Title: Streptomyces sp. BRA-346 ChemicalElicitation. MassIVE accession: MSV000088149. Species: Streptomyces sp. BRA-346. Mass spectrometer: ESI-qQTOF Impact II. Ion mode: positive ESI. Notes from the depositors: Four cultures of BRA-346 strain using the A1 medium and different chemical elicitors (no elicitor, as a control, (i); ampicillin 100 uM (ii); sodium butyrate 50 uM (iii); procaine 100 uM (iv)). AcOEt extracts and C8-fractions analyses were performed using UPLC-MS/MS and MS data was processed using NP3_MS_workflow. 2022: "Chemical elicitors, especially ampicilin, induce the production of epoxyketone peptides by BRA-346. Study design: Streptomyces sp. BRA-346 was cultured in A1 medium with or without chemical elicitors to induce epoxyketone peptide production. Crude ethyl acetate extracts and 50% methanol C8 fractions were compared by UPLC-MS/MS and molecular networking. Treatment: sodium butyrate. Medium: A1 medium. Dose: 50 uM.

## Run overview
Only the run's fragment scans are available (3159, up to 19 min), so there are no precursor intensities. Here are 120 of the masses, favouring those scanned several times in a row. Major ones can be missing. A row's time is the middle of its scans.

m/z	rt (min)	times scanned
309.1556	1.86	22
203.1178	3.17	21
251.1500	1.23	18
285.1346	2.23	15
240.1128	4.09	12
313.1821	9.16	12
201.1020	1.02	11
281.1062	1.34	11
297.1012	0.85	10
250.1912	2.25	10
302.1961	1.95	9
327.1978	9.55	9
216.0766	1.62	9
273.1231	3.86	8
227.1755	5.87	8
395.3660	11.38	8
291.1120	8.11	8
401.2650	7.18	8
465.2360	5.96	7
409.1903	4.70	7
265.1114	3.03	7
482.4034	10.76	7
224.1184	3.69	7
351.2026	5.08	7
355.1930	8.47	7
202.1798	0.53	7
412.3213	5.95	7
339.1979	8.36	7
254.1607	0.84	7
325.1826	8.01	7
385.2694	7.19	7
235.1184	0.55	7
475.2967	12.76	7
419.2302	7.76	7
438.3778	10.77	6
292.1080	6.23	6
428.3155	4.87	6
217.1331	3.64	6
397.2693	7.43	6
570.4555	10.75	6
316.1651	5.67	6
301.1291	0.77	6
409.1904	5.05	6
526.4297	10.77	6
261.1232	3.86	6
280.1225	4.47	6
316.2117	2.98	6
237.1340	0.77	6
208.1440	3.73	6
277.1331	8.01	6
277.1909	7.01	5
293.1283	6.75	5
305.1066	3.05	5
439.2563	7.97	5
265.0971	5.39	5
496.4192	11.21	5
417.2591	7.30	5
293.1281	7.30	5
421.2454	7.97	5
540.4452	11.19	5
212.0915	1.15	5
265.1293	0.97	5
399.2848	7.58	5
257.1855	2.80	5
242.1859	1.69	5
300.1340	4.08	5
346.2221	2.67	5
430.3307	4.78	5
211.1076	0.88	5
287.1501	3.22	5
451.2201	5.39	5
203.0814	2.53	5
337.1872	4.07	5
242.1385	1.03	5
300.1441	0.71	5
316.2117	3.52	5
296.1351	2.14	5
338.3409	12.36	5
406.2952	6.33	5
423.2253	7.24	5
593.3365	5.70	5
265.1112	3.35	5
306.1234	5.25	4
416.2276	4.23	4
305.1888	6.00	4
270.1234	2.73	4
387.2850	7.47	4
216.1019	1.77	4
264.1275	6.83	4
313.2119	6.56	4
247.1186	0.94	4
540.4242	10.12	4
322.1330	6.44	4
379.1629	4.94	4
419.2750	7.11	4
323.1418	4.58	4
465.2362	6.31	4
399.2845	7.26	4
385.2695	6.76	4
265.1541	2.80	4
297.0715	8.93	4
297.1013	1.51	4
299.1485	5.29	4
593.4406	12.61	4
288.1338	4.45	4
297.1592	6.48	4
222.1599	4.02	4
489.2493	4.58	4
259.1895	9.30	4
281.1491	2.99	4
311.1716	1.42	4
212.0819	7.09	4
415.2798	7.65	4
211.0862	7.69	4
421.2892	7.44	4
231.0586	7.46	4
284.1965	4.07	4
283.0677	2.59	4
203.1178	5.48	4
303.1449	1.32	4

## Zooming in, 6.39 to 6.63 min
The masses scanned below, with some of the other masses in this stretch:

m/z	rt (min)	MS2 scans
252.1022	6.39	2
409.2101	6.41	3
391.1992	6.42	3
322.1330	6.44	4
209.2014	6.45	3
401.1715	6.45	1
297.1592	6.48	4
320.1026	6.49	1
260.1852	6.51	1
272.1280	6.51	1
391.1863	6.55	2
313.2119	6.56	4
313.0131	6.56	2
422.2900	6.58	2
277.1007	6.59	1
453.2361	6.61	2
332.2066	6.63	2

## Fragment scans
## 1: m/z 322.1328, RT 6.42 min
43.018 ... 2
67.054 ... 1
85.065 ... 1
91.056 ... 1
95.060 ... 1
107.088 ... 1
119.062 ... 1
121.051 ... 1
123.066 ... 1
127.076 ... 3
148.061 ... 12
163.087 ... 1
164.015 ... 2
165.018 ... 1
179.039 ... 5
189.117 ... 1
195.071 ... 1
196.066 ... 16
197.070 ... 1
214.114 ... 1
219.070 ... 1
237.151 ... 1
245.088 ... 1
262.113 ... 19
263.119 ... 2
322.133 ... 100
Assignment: Mass differences fit C2H4O2 to 262.113. By mass alone: 127.076 C7H11O2+, 43.018 C2H3O+. No confident formula. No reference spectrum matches.

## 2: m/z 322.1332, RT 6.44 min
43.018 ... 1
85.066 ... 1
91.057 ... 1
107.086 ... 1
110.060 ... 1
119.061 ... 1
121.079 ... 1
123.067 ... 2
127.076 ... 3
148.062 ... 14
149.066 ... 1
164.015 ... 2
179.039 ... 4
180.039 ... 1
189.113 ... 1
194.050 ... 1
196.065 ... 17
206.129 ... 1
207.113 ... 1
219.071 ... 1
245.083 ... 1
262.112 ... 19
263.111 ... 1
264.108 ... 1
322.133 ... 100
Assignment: Mass differences fit C2H4O2 to 262.112. By mass alone: 127.076 C7H11O2+. No confident formula. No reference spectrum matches.

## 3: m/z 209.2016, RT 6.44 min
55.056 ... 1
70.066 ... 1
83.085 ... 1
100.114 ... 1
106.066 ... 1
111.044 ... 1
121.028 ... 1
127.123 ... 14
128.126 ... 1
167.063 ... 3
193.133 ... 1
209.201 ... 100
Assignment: Ion formula probably C13H25N2+. The call may need more than this one scan. (p = 0.73).
Fragment ions:
70.066: C4H8N+
83.085: C6H11+
106.066: C7H8N+
127.123: C7H15N2+
209.201: precursor

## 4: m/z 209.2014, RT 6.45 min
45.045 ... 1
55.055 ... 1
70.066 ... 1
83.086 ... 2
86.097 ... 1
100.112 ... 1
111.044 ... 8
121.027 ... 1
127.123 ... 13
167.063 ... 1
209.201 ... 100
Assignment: Ion formula probably C13H25N2+. (p = 0.58).
Structure candidates for C13H24N2 [M+H]+, most likely first:
N,N'-dicyclohexylmethanimidamide, C(=NC1CCCCC1)NC1CCCCC1 0.19
not listed 0.81
Fragment ions:
55.055: C4H7+
83.086: C6H11+
86.097: C5H12N+
100.112: C6H14N+
127.123: C7H15N2+
209.201: precursor

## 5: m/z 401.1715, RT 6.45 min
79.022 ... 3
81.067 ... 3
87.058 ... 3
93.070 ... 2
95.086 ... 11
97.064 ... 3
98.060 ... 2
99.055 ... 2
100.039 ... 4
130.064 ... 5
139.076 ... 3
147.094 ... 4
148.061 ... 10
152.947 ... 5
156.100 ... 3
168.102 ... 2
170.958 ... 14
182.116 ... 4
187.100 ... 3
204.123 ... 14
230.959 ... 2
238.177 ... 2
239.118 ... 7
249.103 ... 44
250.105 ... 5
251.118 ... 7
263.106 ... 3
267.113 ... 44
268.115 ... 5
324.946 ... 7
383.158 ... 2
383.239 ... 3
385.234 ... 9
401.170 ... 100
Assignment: Mass differences fit C6H10O5 to 239.118. By mass alone: 139.076 C8H11O2+, 100.039 C4H6NO2+, 95.086 C7H11+, 93.070 C7H9+. No confident formula. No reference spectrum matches.

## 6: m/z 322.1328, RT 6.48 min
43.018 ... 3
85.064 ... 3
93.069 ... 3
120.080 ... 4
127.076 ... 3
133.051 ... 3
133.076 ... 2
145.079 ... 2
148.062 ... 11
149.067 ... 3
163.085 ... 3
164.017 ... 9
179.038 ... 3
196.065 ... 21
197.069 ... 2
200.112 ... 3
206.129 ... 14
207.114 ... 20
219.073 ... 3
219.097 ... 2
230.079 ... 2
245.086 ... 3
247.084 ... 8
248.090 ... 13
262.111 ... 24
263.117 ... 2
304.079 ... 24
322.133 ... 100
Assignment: Mass differences fit C2H4O2 to 262.111. By mass alone: 133.076 C8H9N2+, 127.076 C7H11O2+, 120.080 C8H10N+, 93.069 C7H9+, 43.018 C2H3O+. No confident formula. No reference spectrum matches.

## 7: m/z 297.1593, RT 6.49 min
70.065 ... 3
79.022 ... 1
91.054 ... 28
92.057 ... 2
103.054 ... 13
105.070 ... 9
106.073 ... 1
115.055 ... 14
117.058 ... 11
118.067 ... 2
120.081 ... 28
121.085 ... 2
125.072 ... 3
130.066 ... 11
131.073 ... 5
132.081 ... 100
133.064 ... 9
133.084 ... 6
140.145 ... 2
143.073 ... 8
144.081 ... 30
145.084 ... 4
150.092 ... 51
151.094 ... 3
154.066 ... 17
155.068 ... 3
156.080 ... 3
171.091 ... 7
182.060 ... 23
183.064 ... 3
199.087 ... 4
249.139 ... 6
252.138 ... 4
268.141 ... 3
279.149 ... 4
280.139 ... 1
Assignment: C18H21N2O2+; most likely C18H20N2O2 as [M+H]+. No structure assigned. (p = 0.96).
Fragment ions:
91.054: C7H7+
103.054: C8H7+
105.070: C8H9+
115.055: C9H7+
117.058: C8H7N+•
120.081: C8H10N+
130.066: C9H8N+
132.081: C9H10N+
133.064: C9H9O+
144.081: C10H10N+
150.092: C9H12NO+
154.066: C11H8N+
171.091: C11H11N2+
182.060: C12H8NO+
199.087: C12H11N2O+
249.139: C17H17N2+
252.138: C17H18NO+
279.149: C18H19N2O+

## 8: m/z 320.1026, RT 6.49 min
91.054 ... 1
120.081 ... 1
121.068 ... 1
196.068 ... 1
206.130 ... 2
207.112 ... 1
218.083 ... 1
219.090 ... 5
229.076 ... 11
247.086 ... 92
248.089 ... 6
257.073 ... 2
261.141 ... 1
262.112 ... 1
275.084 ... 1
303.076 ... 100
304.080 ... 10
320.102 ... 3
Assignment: C18H14N3O3+; most likely C18H13N3O3 as [M+H]+. No structure assigned. (p = 0.71).
Fragment ions:
229.076: C16H9N2+
247.086: C16H11N2O+
303.076: C18H11N2O3+
320.102: precursor

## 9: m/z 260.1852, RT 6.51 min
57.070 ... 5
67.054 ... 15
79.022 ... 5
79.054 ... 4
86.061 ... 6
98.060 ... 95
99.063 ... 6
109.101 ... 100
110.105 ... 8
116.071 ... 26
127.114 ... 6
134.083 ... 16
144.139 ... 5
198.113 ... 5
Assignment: Composition C13H26NO4+; not identified further. (p = 1.00).
Fragment ions:
57.070: C4H9+
67.054: C5H7+
79.054: C6H7+
86.061: C4H8NO+
98.060: C5H8NO+
109.101: C8H13+
116.071: C5H10NO2+
198.113: C10H16NO3+

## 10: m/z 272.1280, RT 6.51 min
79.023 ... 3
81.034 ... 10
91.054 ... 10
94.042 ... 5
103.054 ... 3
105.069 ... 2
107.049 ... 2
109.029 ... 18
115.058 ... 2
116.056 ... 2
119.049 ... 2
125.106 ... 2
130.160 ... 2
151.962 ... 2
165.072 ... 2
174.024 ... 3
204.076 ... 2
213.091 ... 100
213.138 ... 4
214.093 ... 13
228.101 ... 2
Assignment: Composition C16H18NO3+; not identified further. (p = 0.98).
Fragment ions:
81.034: C5H5O+
91.054: C7H7+
109.029: C6H5O2+
213.091: C14H13O2+

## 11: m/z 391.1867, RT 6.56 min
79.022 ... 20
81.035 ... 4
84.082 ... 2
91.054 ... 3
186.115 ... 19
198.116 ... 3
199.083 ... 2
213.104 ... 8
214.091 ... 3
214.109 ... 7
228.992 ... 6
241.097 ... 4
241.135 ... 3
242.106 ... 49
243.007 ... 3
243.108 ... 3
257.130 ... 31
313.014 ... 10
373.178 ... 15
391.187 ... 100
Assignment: Mass differences fit H2O to 373.178. By mass alone: 91.054 C7H7+. No confident formula. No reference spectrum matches.

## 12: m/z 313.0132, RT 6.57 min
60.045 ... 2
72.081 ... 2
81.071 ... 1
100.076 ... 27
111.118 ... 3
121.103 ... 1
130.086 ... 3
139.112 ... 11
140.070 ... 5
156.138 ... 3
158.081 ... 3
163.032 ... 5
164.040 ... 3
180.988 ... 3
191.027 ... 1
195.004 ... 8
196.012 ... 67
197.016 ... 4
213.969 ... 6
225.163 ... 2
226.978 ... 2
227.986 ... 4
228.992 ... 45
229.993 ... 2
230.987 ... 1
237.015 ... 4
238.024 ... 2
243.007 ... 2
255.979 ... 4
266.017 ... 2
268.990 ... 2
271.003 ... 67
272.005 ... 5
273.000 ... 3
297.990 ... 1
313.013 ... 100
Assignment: C12H13N2O2S3+; most likely C12H12N2O2S3 as [M+H]+. No structure assigned. (p = 0.95).
Fragment ions:
140.070: C7H10NO2+
163.032: C8H7N2S+
195.004: C8H7N2S2+
196.012: C8H8N2S2+•
228.992: C8H9N2S3+
237.015: C10H9N2OS2+
271.003: C10H11N2OS3+
313.013: precursor

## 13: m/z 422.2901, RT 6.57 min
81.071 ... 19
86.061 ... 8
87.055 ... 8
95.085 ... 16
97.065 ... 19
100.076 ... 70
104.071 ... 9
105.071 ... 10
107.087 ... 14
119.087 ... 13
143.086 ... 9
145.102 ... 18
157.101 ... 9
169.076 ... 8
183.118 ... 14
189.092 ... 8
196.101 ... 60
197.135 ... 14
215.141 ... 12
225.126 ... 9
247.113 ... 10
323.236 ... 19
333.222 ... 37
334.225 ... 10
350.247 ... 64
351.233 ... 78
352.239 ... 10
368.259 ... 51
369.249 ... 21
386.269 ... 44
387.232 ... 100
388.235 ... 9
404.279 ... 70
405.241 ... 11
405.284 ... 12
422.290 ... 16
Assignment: C24H40NO5+; most likely C24H39NO5 as [M+H]+. No structure assigned. (p = 0.83).
Fragment ions:
81.071: C6H9+
95.085: C7H11+
97.065: C6H9O+
100.076: C5H10NO+
104.071: C4H10NO2+
105.071: C8H9+
143.086: C11H11+
145.102: C11H13+
157.101: C12H13+
189.092: C12H13O2+
225.126: C16H17O+
323.236: C23H31O+
333.222: C24H29O+
350.247: C24H32NO+
351.233: C24H31O2+
352.239: C24H32O2+•
368.259: C24H34NO2+
369.249: C20H35NO5+•
386.269: C24H36NO3+
404.279: C24H38NO4+
422.290: precursor

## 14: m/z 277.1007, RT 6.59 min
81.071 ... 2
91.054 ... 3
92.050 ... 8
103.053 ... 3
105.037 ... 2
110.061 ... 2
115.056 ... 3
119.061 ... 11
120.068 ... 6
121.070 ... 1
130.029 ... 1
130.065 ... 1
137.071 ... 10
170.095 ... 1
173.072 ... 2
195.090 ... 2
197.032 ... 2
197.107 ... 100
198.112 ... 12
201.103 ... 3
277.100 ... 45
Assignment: By mass alone: 137.071 C7H9N2O+, 119.061 C7H7N2+, 92.050 C6H6N+. Ranked ion formulas (unconfirmed): C14H17N2O2S+ 0.35. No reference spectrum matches.

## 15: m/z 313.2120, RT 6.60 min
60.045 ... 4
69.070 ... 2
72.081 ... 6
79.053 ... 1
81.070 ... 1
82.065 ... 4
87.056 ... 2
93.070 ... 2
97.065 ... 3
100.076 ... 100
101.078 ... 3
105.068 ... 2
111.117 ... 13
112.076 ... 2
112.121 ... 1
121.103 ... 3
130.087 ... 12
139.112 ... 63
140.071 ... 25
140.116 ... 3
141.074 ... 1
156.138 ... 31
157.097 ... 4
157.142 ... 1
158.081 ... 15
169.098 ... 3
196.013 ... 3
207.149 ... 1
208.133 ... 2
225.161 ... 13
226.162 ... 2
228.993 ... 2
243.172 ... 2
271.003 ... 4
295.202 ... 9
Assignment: Composition C16H29N2O4+; not identified further. (p = 0.99).
Fragment ions:
72.081: C4H10N+
82.065: C5H8N+
100.076: C5H10NO+
111.117: C8H15+
130.087: C6H12NO2+
139.112: C9H15O+
140.071: C7H10NO2+
156.138: C9H18NO+
157.097: C7H13N2O2+
158.081: C7H12NO3+
225.161: C12H21N2O2+
295.202: C16H27N2O3+

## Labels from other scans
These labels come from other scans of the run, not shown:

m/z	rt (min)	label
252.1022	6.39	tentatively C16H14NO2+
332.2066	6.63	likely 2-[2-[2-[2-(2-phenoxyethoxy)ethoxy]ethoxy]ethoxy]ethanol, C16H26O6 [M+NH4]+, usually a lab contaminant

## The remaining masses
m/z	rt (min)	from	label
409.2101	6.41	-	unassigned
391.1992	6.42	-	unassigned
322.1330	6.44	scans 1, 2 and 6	unassigned
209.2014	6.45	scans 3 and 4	tentatively C13H25N2+
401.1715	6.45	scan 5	unassigned
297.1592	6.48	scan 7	probably C18H20N2O2 [M+H]+
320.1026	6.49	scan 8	probably C18H13N3O3 [M+H]+
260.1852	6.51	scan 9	C13H26NO4+
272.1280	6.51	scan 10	C16H18NO3+
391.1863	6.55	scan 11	unassigned
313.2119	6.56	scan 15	C16H29N2O4+
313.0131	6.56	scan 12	probably C12H12N2O2S3 [M+H]+
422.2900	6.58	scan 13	probably C24H39NO5 [M+H]+
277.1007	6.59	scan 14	unassigned
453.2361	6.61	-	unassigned